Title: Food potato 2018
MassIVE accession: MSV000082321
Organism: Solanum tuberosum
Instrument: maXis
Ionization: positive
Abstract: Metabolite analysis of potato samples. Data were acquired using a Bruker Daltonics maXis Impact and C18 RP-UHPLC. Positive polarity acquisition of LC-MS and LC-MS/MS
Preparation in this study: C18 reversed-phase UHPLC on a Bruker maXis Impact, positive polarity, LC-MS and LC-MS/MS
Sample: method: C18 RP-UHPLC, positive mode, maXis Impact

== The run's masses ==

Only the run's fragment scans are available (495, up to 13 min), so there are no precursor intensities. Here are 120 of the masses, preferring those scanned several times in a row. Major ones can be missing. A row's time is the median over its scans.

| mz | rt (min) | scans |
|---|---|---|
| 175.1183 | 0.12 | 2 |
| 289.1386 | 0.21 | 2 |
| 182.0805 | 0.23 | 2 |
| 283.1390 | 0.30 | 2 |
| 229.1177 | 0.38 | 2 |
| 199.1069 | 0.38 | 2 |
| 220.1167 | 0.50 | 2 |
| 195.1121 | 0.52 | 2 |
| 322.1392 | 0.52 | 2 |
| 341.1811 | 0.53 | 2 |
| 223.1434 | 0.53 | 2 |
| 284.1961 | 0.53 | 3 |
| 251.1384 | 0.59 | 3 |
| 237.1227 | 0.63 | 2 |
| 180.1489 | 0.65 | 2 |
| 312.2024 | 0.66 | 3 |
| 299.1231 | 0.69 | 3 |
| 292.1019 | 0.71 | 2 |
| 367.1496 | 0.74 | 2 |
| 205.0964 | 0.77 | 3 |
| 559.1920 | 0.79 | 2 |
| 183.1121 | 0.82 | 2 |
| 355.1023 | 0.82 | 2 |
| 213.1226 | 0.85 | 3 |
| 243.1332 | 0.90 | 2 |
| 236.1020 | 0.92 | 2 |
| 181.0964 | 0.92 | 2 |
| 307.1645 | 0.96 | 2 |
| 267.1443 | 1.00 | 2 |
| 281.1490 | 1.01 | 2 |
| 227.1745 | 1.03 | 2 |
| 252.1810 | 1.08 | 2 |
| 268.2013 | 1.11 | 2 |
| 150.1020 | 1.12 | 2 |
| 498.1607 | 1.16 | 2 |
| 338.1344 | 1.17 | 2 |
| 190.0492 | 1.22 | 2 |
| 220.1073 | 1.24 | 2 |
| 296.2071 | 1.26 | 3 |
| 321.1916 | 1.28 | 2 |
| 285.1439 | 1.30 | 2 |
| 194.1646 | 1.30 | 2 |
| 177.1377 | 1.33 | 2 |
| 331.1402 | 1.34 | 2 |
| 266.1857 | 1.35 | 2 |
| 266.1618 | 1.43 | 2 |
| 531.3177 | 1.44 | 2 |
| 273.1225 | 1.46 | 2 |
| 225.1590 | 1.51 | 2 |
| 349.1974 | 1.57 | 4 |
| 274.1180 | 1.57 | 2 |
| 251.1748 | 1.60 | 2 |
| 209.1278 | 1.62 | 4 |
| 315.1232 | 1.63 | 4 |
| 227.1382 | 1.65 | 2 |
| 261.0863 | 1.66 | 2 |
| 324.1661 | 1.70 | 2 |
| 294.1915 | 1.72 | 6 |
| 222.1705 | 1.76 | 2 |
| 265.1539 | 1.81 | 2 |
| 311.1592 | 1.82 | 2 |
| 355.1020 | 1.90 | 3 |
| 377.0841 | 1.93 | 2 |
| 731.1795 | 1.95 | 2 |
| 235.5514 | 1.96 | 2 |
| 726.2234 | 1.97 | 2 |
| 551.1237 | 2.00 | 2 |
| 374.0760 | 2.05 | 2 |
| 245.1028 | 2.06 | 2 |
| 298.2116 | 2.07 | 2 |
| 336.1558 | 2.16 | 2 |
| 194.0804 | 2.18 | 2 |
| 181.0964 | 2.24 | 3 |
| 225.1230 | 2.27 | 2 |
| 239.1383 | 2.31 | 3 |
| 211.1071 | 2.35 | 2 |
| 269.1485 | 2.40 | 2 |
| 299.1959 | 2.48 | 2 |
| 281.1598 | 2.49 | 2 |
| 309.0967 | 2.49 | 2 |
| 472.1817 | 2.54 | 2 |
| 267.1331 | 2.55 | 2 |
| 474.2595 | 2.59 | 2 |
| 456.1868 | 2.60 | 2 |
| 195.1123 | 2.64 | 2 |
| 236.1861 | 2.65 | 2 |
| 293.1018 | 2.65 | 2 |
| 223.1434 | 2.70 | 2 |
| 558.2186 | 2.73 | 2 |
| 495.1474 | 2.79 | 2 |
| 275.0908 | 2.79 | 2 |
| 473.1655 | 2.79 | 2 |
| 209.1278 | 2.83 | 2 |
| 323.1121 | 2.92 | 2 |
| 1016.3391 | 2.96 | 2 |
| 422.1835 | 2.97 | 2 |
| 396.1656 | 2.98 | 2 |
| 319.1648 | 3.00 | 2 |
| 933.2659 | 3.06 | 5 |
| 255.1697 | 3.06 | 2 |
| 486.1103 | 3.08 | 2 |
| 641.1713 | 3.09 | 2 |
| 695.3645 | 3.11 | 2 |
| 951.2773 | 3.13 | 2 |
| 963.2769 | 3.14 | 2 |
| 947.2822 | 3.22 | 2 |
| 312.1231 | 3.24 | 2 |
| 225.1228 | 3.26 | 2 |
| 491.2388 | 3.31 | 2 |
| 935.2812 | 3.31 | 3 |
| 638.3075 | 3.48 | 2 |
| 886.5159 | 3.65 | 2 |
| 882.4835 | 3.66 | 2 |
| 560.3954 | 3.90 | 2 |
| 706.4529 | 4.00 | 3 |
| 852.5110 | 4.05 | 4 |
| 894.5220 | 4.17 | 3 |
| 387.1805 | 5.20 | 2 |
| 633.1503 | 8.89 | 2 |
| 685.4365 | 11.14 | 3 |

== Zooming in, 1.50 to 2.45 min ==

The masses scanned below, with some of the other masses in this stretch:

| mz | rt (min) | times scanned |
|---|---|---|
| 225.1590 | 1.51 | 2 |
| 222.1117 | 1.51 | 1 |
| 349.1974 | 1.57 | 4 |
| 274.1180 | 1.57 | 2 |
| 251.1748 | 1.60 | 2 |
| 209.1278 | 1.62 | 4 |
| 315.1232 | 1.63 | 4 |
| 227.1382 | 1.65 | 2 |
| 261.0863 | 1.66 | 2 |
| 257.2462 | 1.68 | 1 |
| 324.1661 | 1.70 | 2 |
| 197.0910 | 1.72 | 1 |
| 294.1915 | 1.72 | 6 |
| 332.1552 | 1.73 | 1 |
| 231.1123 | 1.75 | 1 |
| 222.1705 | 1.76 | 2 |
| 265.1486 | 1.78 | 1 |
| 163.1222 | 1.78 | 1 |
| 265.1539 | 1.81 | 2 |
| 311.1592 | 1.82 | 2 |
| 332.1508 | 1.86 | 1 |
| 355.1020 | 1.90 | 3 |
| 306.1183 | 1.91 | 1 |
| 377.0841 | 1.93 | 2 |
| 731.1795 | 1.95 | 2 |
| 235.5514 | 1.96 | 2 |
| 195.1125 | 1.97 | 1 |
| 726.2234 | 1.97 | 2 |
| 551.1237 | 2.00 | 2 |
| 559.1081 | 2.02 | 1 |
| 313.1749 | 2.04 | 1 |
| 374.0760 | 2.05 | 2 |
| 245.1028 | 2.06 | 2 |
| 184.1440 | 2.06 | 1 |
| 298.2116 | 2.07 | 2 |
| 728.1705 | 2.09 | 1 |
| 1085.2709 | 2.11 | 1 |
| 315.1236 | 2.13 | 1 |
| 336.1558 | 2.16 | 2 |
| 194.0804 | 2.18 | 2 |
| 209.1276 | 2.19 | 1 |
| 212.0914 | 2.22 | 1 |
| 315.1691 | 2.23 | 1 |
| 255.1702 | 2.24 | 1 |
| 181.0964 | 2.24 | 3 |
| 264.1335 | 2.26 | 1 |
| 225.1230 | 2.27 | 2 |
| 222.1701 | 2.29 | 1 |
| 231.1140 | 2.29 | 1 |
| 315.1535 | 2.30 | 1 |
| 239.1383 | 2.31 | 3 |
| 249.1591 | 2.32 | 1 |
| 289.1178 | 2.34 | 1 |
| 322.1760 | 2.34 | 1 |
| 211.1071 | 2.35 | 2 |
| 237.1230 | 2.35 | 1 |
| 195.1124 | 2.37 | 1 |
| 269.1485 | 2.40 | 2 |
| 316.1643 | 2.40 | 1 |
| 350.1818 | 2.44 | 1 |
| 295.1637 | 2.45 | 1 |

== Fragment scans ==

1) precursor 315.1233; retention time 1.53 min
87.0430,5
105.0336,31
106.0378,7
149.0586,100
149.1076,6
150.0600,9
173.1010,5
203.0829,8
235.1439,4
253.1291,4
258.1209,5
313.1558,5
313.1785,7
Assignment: Best ion formula, uncertain: C18H19O5+. This scan alone may not settle the call.
Peak assignments:
  87.0430 = C4H7O2+
  105.0336 = C7H5O+
  149.0586 = C9H9O2+

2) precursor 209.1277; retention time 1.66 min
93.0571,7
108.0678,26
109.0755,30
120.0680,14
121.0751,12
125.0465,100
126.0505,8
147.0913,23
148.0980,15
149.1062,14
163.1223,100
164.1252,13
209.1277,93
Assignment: Composition C11H17N2O2+; not identified further.
Peak assignments:
  109.0755 = C6H9N2+
  121.0751 = C7H9N2+ (loss of C4H8O2)
  147.0913 = C9H11N2+ (loss of C2H6O2)
  149.1062 = C9H13N2+ (loss of C2H4O2)
  163.1223 = C10H15N2+ (loss of CH2O2)
  209.1277 = precursor

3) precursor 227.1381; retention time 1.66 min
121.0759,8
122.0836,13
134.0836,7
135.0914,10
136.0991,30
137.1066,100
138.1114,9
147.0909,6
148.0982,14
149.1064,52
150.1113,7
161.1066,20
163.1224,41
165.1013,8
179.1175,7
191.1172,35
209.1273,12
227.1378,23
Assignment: C11H19N2O3+; most likely C11H18N2O3 as [M+H]+. No structure assigned.
Peak assignments:
  121.0759 = C7H9N2+
  135.0914 = C8H11N2+ (loss of C3H8O3)
  137.1066 = C8H13N2+ (loss of C3H6O3)
  147.0909 = C9H11N2+
  149.1064 = C9H13N2+ (loss of C2H6O3)
  161.1066 = C10H13N2+
  163.1224 = C10H15N2+ (loss of CH2O2 + H2O)
  165.1013 = C9H13N2O+ (loss of C2H6O2)
  179.1175 = C10H15N2O+ (loss of CH4O2)
  191.1172 = C11H15N2O+ (loss of 2 H2O)
  209.1273 = C11H17N2O2+ (loss of H2O)
  227.1378 = precursor

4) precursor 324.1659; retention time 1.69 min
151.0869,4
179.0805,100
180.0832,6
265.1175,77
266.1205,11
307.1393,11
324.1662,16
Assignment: Neutral losses: NH3 to 307.1393. Tentative formulas, best first: C17H23N3NaO2+, score 0.10. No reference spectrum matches.

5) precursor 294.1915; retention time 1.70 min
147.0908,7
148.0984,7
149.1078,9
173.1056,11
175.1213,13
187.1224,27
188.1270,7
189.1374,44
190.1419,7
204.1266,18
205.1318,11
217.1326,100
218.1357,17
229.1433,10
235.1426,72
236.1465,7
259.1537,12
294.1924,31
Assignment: C14H24N5O2+; most likely C14H23N5O2 as [M+H]+. No structure assigned. This scan alone may not settle the call.
Peak assignments:
  147.0908 = C9H11N2+
  149.1078 = C9H13N2+
  173.1056 = C11H13N2+
  175.1213 = C11H15N2+
  187.1224 = C12H15N2+
  189.1374 = C12H17N2+
  205.1318 = C12H17N2O+ (loss of C2H7N3O)
  217.1326 = C13H17N2O+ (loss of CH7N3O)
  229.1433 = C13H17N4+
  235.1426 = C13H19N2O2+ (loss of CH5N3)
  259.1537 = C14H19N4O+ (loss of H2O + NH3)
  294.1924 = precursor

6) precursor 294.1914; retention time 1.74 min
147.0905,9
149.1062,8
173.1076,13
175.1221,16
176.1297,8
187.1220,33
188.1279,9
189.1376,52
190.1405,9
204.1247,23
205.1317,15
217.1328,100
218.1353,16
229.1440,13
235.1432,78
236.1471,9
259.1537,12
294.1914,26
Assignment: C14H24N5O2+; most likely C14H23N5O2 as [M+H]+. No structure assigned. This scan alone may not settle the call.
Peak assignments:
  147.0905 = C9H11N2+
  149.1062 = C9H13N2+
  173.1076 = C11H13N2+
  175.1221 = C11H15N2+
  187.1220 = C12H15N2+
  189.1376 = C12H17N2+
  205.1317 = C12H17N2O+ (loss of C2H7N3O)
  217.1328 = C13H17N2O+ (loss of CH7N3O)
  229.1440 = C13H17N4+
  235.1432 = C13H19N2O2+ (loss of CH5N3)
  259.1537 = C14H19N4O+ (loss of H2O + NH3)
  294.1914 = precursor

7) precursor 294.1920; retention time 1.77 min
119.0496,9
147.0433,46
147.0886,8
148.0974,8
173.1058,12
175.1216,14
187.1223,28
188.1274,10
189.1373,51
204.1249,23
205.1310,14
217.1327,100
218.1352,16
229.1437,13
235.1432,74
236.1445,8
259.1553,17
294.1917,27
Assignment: C14H24N5O2+; most likely C14H23N5O2 as [M+H]+. No structure assigned. This scan alone may not settle the call.
Peak assignments:
  119.0496 = C8H7O+
  147.0433 = C9H7O2+
  173.1058 = C11H13N2+
  175.1216 = C11H15N2+
  187.1223 = C12H15N2+
  189.1373 = C12H17N2+
  217.1327 = C13H17N2O+ (loss of CH7N3O)
  229.1437 = C13H17N4+
  235.1432 = C13H19N2O2+ (loss of CH5N3)
  259.1553 = C14H19N4O+ (loss of H2O + NH3)
  294.1917 = precursor

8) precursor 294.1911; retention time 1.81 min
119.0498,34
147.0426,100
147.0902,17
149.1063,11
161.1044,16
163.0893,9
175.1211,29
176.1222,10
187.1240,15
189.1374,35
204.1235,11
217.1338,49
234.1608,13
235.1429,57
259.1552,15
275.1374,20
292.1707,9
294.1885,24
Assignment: C14H24N5O2+; most likely C14H23N5O2 as [M+H]+. No structure assigned.
Peak assignments:
  119.0498 = C8H7O+
  147.0426 = C9H7O2+
  147.0902 = C9H11N2+
  149.1063 = C9H13N2+
  175.1211 = C11H15N2+
  189.1374 = C12H17N2+
  204.1235 = C10H14N5+ (loss of C4H10O2)
  217.1338 = C13H17N2O+ (loss of CH7N3O)
  234.1608 = C13H20N3O+ (loss of CH4N2O)
  235.1429 = C13H19N2O2+ (loss of CH5N3)
  259.1552 = C14H19N4O+ (loss of H2O + NH3)
  294.1885 = precursor

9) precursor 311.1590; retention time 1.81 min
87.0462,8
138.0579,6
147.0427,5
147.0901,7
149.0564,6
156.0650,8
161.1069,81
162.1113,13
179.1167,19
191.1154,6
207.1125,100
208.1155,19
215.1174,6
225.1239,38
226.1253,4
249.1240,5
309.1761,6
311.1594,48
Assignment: Best ion formula, uncertain: C15H23N2O5+. This spectrum alone may not be enough to confirm it.
Peak assignments:
  147.0427 = C9H7O2+
  147.0901 = C9H11N2+
  149.0564 = C4H9N2O4+
  156.0650 = C7H10NO3+
  161.1069 = C10H13N2+
  179.1167 = C10H15N2O+
  191.1154 = C11H15N2O+
  207.1125 = C11H15N2O2+
  215.1174 = C13H15N2O+
  225.1239 = C11H17N2O3+ (loss of C4H6O2)
  249.1240 = C13H17N2O3+ (loss of C2H6O2)
  311.1594 = precursor

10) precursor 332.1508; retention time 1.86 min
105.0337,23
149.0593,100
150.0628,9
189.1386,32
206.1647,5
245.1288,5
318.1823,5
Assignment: Likely Diethylene glycol dibenzoate, O=C(OCCOCCOC(=O)c1ccccc1)c1ccccc1 or a close isomer (C18H18O5, [M+NH4]+). Likely class: Benzene and substituted derivatives.
Peak assignments:
  105.0337 = C7H5O+
  149.0593 = C9H9O2+
Possible structures for C18H18O5 [M+NH4]+ (probability):
  Diethylene glycol dibenzoate, O=C(OCCOCCOC(=O)c1ccccc1)c1ccccc1 (46%)
  other (54%)

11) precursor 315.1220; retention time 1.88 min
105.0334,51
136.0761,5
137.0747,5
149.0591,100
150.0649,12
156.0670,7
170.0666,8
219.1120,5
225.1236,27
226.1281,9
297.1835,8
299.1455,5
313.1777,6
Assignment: Tentatively Diethylene glycol dibenzoate, O=C(OCCOCCOC(=O)c1ccccc1)c1ccccc1 (C18H18O5, [M+H]+). This ion alone may not settle the call.
Peak assignments:
  105.0334 = C7H5O+
  149.0591 = C9H9O2+

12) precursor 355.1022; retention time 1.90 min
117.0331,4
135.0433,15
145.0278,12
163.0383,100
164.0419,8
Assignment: [M+H]+, C16H18O9, O=C(C=Cc1ccc(O)c(O)c1)OC1CC(O)(C(=O)O)CC(O)C1O, Chlorogenic Acid [level 2] Ambiguous: Cryptochlorogenic acid (O=C(C=Cc1ccc(O)c(O)c1)OC1C(O)CC(O)(C(=O)O)CC1O) fits too.
Peak assignments:
  117.0331 = C8H5O+
  135.0433 = C8H7O2+
  145.0278 = C9H5O2+
  163.0383 = C9H7O3+

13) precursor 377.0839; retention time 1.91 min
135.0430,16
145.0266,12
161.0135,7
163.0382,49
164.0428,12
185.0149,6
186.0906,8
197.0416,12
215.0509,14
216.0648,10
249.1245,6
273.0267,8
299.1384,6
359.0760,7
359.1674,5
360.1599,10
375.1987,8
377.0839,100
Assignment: Elutes with scan 12, and together they fit one molecule, C16H18O9, as [M+H]+ there and [M+Na]+ here. Tentatively Chlorogenic Acid, O=C(C=Cc1ccc(O)c(O)c1)OC1CC(O)(C(=O)O)CC(O)C1O (C16H18O9, [M+Na]+).
Peak assignments:
  135.0430 = C8H7O2+
  163.0382 = C9H7O3+
  197.0416 = C7H10NaO5+
  215.0509 = C7H12NaO6+
  377.0839 = precursor
Possible structures for C16H18O9 [M+Na]+ (probability):
  Chlorogenic Acid, O=C(C=Cc1ccc(O)c(O)c1)OC1CC(O)(C(=O)O)CC(O)C1O (53%)
  Cryptochlorogenic acid, O=C(C=Cc1ccc(O)c(O)c1)OC1C(O)CC(O)(C(=O)O)CC1O (13%)
  1-Caffeoylquinic acid, O=C(C=Cc1ccc(O)c(O)c1)OC1(C(=O)O)CC(O)C(O)C(O)C1 (5%)
  other (29%)

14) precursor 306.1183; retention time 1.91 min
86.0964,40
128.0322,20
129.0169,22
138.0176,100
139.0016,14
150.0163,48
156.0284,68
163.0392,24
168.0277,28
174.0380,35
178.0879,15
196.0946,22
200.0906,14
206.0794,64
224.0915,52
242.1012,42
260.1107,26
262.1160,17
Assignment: C12H20NO8+; most likely C12H19NO8 as [M+H]+. No structure assigned. Likely class: Carboxylic acids and derivatives.
Peak assignments:
  86.0964 = C5H12N+
  129.0169 = C5H5O4+
  138.0176 = C6H4NO3+
  156.0284 = C6H6NO4+
  163.0392 = C9H7O3+
  168.0277 = C7H6NO4+
  174.0380 = C6H8NO5+
  196.0946 = C10H14NO3+
  200.0906 = C9H14NO4+
  206.0794 = C11H12NO3+
  224.0915 = C11H14NO4+
  242.1012 = C11H16NO5+ (loss of CH2O2 + H2O)
  260.1107 = C11H18NO6+ (loss of CH2O2)
Possible structures for C12H19NO8 [M+H]+ (probability):
  CC(C)CC(NC(=O)C(O)(CC(=O)O)CC(=O)O)C(=O)O (in silico) (6%)
  CCC(C)C(NC(=O)C(O)(CC(=O)O)CC(=O)O)C(=O)O (in silico) (4%)
  other (90%)

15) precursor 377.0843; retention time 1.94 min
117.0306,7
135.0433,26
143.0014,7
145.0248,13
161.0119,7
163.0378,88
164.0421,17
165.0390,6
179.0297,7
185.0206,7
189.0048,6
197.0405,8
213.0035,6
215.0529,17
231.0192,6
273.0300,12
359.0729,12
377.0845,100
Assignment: Comes out with scan 12, and together they fit one molecule, C16H18O9, as [M+H]+ there and [M+Na]+ here. Tentative: Chlorogenic Acid (C16H18O9, [M+Na]+), C1C(OC(=O)C=Cc2ccc(O)c(O)c2)C(O)C(O)CC1(O)C(=O)O, or a close isomer. The spectrum does not separate it from Cryptochlorogenic acid (O=C(C=Cc1ccc(O)c(O)c1)OC1C(O)CC(O)(C(=O)O)CC1O).
Peak assignments:
  117.0306 = C6H6NaO+
  135.0433 = C8H7O2+
  145.0248 = C7H6NaO2+
  163.0378 = C9H7O3+
  179.0297 = C7H8NaO4+
  185.0206 = C9H6NaO3+
  197.0405 = C7H10NaO5+
  377.0845 = precursor

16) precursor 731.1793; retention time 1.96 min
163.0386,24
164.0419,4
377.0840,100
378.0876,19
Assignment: Appears at about the same time as scan 12, and together they fit one molecule, C16H18O9, as [M+H]+ there and [2M+Na]+ here. The ion is then C32H36NaO18+.
Peak assignments:
  163.0386 = C9H7O3+

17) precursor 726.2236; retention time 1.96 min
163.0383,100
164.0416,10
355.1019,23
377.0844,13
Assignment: Comes out with scan 12, and the two masses fit one molecule, C16H18O9, as [M+H]+ there and [2M+NH4]+ here. The ion is then C32H40NO18+.
Peak assignments:
  163.0383 = C9H7O3+
  355.1019 = C16H19O9+
  377.0844 = C18H17O9+

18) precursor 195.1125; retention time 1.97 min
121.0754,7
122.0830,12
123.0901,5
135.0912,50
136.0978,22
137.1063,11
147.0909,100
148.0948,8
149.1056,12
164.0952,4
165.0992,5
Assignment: C10H15N2O2+; most likely C10H14N2O2 as [M+H]+. No structure assigned.
Peak assignments:
  121.0754 = C7H9N2+ (loss of C3H6O2)
  123.0901 = C7H11N2+ (loss of C3H4O2)
  135.0912 = C8H11N2+ (loss of C2H4O2)
  137.1063 = C8H13N2+ (loss of C2H2O2)
  147.0909 = C9H11N2+ (loss of CH4O2)
  149.1056 = C9H13N2+ (loss of CH2O2)

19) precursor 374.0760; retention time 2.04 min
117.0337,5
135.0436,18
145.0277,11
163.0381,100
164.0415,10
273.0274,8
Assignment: Formula: undetermined. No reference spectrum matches.

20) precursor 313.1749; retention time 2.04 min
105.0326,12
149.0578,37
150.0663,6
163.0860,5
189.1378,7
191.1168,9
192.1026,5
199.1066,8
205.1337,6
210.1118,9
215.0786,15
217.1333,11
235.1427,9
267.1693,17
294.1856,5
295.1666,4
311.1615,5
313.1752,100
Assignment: Best ion formula, uncertain: C15H25N2O5+.
Peak assignments:
  105.0326 = C7H5O+
  149.0578 = C9H9O2+
  163.0860 = C9H11N2O+
  189.1378 = C12H17N2+
  191.1168 = C11H15N2O+
  192.1026 = C11H14NO2+
  199.1066 = C9H15N2O3+
  205.1337 = C12H17N2O+
  210.1118 = C11H16NO3+
  217.1333 = C13H17N2O+
  235.1427 = C13H19N2O2+ (loss of C2H6O3)
  267.1693 = C14H23N2O3+ (loss of CH2O2)
  295.1666 = C15H23N2O4+ (loss of H2O)
  313.1752 = precursor

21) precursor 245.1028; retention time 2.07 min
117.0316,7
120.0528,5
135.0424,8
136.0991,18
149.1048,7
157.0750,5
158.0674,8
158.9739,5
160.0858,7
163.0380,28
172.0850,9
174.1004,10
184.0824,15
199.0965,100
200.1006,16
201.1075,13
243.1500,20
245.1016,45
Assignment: C12H13N4O2+; most likely C12H12N4O2 as [M+H]+. No structure assigned.
Peak assignments:
  157.0750 = C10H9N2+ (loss of C2H4N2O2)
  160.0858 = C9H10N3+ (loss of C3H3NO2)
  172.0850 = C10H10N3+ (loss of C2H3NO2)
  174.1004 = C10H12N3+ (loss of C2HNO2)
  199.0965 = C11H11N4+ (loss of CH2O2)
  245.1016 = precursor

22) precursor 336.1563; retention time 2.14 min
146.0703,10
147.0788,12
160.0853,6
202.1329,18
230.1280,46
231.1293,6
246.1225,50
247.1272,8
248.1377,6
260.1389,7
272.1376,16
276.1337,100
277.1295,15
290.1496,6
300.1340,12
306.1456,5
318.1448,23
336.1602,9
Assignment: Neutral losses: H2O to 318.1448, 2 H2O to 300.1340, C2H4O2 to 276.1337. Tentative formulas, best first: C16H22N3O5+, score 0.37. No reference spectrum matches.

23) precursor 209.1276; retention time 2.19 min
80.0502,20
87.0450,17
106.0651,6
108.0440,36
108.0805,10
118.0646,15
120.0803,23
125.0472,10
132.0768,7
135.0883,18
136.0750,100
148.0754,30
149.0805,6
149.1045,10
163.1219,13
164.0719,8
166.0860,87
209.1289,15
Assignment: Best ion formula, uncertain: C11H17N2O2+.
Peak assignments:
  80.0502 = C5H6N+
  87.0450 = C4H7O2+
  106.0651 = C7H8N+
  108.0440 = C6H6NO+
  108.0805 = C7H10N+
  118.0646 = C8H8N+ (loss of C3H9NO2)
  120.0803 = C8H10N+ (loss of C3H7NO2)
  136.0750 = C8H10NO+ (loss of C3H7NO)
  148.0754 = C9H10NO+ (loss of C2H7NO)
  163.1219 = C10H15N2+ (loss of CH2O2)
  166.0860 = C9H12NO2+ (loss of C2H5N)
  209.1289 = precursor

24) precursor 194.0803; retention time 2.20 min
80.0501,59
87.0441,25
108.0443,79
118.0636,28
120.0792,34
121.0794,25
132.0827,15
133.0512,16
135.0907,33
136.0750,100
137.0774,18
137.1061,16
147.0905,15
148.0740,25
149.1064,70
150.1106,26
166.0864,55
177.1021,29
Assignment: Composition C10H12NO3+; not identified further.
Peak assignments:
  80.0501 = C5H6N+
  87.0441 = C4H7O2+
  108.0443 = C6H6NO+ (loss of C4H6O2)
  118.0636 = C8H8N+ (loss of C2H4O3)
  120.0792 = C8H10N+ (loss of C2H2O3)
  136.0750 = C8H10NO+ (loss of C2H2O2)
  148.0740 = C9H10NO+ (loss of CH2O2)
  166.0864 = C9H12NO2+ (loss of CO)

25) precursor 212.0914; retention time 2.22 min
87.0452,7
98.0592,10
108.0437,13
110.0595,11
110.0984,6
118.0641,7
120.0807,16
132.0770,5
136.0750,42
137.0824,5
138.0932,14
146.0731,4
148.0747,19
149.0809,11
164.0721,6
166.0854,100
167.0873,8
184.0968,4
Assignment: C10H14NO4+; most likely C10H13NO4 as [M+H]+. No structure assigned.
Peak assignments:
  98.0592 = C5H8NO+
  108.0437 = C6H6NO+
  110.0595 = C6H8NO+
  118.0641 = C8H8N+ (loss of C2H6O4)
  120.0807 = C8H10N+ (loss of C2H4O4)
  136.0750 = C8H10NO+ (loss of C2H4O3)
  148.0747 = C9H10NO+ (loss of CH2O2 + H2O)
  166.0854 = C9H12NO2+ (loss of CH2O2)
  184.0968 = C9H14NO3+ (loss of CO)
Possible structures for C10H13NO4 [M+H]+ (probability):
  4-[2-formyl-5-(hydroxymethyl)pyrrol-1-yl]butanoic acid, O=Cc1ccc(CO)n1CCCC(=O)O (33%)
  2-[2-formyl-5-(hydroxymethyl)pyrrol-1-yl]butanoic acid, CCC(C(=O)O)n1c(C=O)ccc1CO (4%)
  other (63%)

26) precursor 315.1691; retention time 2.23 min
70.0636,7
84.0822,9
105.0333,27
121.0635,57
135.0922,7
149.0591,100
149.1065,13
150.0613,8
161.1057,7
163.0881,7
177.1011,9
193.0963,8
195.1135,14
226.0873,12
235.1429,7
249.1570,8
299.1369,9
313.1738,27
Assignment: Fragments with one fitting formula: 70.0636 C4H8N+. Tentative formulas, best first: C18H23N2O3+, score 0.44. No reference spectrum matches.

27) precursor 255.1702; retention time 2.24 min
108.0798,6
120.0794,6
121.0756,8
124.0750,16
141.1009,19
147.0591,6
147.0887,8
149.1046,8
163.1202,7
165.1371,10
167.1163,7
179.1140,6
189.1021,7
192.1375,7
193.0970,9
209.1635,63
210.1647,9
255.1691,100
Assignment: Best ion formula, uncertain: C13H23N2O3+.
Peak assignments:
  108.0798 = C7H10N+
  120.0794 = C8H10N+
  121.0756 = C7H9N2+
  124.0750 = C7H10NO+
  141.1009 = C7H13N2O+
  165.1371 = C10H17N2+ (loss of C3H6O3)
  167.1163 = C9H15N2O+ (loss of C4H8O2)
  189.1021 = C11H13N2O+
  192.1375 = C12H18NO+ (loss of CH5NO2)
  193.0970 = C10H13N2O2+
  209.1635 = C12H21N2O+ (loss of CH2O2)
  255.1691 = precursor

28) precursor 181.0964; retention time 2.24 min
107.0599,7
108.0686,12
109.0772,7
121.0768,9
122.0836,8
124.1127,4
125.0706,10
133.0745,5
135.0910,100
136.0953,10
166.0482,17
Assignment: Composition C9H13N2O2+; not identified further.
Peak assignments:
  107.0599 = C6H7N2+ (loss of C3H6O2)
  121.0768 = C7H9N2+ (loss of C2H4O2)
  125.0706 = C6H9N2O+ (loss of C3H4O)
  133.0745 = C8H9N2+ (loss of CH4O2)
  135.0910 = C8H11N2+ (loss of CH2O2)

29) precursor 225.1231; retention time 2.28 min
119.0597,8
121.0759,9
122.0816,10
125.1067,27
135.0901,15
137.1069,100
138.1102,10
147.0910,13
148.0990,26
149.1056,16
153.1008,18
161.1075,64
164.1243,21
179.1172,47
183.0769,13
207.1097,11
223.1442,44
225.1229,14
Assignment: C11H17N2O3+; most likely C11H16N2O3 as [M+H]+. No structure assigned.
Peak assignments:
  119.0597 = C7H7N2+
  121.0759 = C7H9N2+
  122.0816 = C4H12NO3+
  125.1067 = C7H13N2+
  135.0901 = C8H11N2+ (loss of C3H6O3)
  137.1069 = C8H13N2+ (loss of C3H4O3)
  147.0910 = C9H11N2+ (loss of C2H6O3)
  149.1056 = C9H13N2+ (loss of C2H4O3)
  153.1008 = C8H13N2O+ (loss of C3H4O2)
  161.1075 = C10H13N2+ (loss of CH2O2 + H2O)
  179.1172 = C10H15N2O+ (loss of CH2O2)
  183.0769 = C8H11N2O3+ (loss of C3H6)
  225.1229 = precursor

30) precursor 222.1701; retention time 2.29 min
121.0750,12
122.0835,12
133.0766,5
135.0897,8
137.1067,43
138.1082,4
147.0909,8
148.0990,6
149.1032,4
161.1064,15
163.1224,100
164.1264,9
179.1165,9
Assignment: C11H20N5+; most likely C11H19N5 as [M+H]+. No structure assigned.
Peak assignments:
  121.0750 = C7H9N2+
  133.0766 = C8H9N2+ (loss of C3H11N3)
  135.0897 = C8H11N2+ (loss of C3H9N3)
  137.1067 = C8H13N2+ (loss of C3H7N3)
  147.0909 = C9H11N2+ (loss of C2H9N3)
  161.1064 = C10H13N2+ (loss of CH7N3)
  163.1224 = C10H15N2+ (loss of CH5N3)

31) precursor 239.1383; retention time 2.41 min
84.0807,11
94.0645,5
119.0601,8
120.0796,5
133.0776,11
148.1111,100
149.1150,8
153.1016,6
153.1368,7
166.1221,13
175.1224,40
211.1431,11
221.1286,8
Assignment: C12H19N2O3+; most likely C12H18N2O3 as [M+H]+. No structure assigned.
Peak assignments:
  84.0807 = C5H10N+
  94.0645 = C6H8N+
  119.0601 = C7H7N2+
  120.0796 = C8H10N+
  148.1111 = C10H14N+ (loss of C2H5NO3)
  153.1016 = C8H13N2O+ (loss of C4H6O2)
  153.1368 = C9H17N2+ (loss of C3H2O3)
  166.1221 = C10H16NO+ (loss of C2H3NO2)
  175.1224 = C11H15N2+ (loss of CH2O2 + H2O)
  211.1431 = C11H19N2O2+ (loss of CO)
  221.1286 = C12H17N2O2+ (loss of H2O)

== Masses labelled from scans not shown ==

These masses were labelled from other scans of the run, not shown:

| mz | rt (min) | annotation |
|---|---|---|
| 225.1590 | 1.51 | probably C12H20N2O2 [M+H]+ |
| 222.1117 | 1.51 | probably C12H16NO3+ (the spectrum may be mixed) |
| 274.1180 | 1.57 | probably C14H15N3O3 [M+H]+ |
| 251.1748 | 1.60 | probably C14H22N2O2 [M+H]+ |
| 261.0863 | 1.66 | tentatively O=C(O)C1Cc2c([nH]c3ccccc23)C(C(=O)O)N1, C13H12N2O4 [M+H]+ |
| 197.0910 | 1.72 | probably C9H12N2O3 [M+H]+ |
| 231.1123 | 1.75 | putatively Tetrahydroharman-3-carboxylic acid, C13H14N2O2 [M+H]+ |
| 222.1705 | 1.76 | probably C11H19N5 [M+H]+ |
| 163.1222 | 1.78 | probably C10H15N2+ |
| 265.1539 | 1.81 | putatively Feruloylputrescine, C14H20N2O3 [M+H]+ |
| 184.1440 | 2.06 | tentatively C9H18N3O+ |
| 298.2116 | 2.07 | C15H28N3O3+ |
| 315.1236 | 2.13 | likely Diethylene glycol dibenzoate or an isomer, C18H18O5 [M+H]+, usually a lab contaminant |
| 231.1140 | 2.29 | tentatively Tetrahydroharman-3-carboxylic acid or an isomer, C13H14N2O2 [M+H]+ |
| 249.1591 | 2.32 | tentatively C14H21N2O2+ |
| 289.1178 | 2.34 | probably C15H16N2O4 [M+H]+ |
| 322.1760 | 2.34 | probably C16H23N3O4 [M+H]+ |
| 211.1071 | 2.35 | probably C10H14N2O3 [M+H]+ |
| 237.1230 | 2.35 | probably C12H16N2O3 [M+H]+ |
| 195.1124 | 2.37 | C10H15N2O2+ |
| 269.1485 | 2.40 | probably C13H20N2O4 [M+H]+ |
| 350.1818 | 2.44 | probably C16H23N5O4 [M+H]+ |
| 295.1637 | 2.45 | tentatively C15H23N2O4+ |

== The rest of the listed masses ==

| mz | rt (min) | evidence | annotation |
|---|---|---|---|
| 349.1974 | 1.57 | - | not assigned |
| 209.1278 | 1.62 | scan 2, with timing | probably [M+H-H2O]+ of the molecule that gives 227.1382 (C11H18N2O3) |
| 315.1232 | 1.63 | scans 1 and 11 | tentatively Diethylene glycol dibenzoate, C18H18O5 [M+H]+, usually a lab contaminant |
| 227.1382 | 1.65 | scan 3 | probably C11H18N2O3 [M+H]+ |
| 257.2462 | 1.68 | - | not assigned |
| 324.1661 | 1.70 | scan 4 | not assigned |
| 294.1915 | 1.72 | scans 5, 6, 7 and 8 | probably C14H23N5O2 [M+H]+ |
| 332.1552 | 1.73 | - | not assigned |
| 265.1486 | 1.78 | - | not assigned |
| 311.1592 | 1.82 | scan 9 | tentatively C15H23N2O5+ |
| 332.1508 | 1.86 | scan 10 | likely Diethylene glycol dibenzoate or an isomer, C18H18O5 [M+NH4]+, usually a lab contaminant |
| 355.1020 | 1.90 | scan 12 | putatively Chlorogenic Acid or an isomer, C16H18O9 [M+H]+ |
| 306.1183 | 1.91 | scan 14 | probably C12H19NO8 [M+H]+ |
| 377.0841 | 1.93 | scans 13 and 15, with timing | probably [M+Na]+ of the molecule that gives 355.1020 (putatively Chlorogenic Acid or an isomer) |
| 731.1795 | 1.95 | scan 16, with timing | probably [2M+Na]+ of the molecule that gives 355.1020 (putatively Chlorogenic Acid or an isomer) |
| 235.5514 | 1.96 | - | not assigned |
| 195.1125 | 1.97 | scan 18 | probably C10H14N2O2 [M+H]+ |
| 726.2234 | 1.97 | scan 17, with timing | probably [2M+NH4]+ of the molecule that gives 355.1020 (putatively Chlorogenic Acid or an isomer) |
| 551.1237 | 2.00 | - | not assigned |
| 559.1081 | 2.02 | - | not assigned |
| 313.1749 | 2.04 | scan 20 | tentatively C15H25N2O5+ |
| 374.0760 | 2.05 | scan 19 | not assigned |
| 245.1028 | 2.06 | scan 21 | probably C12H12N4O2 [M+H]+ |
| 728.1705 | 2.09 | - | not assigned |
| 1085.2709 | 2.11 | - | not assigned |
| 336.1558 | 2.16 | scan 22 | not assigned |
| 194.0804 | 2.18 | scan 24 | C10H12NO3+ |
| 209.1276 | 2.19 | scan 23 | tentatively C11H17N2O2+ |
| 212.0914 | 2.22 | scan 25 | probably C10H13NO4 [M+H]+ |
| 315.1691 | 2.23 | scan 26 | not assigned |
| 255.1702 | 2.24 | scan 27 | tentatively C13H23N2O3+ |
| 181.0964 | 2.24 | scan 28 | C9H13N2O2+ |
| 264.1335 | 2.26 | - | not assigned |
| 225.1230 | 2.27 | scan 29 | probably C11H16N2O3 [M+H]+ |
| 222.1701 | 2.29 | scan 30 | probably C11H19N5 [M+H]+ |
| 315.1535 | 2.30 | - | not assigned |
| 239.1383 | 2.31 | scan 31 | probably C12H18N2O3 [M+H]+ |
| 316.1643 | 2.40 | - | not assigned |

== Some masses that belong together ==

- At 1.65 min, 2 masses probably come from one molecule, C11H18N2O3: 227.1382 [M+H]+ and 209.1278 [M+H-H2O]+.
- At 1.90 min, 4 masses probably come from one molecule, putatively Chlorogenic Acid or an isomer (C16H18O9): 355.1020 [M+H]+, 377.0841 [M+Na]+, 731.1795 [2M+Na]+ and 726.2234 [2M+NH4]+.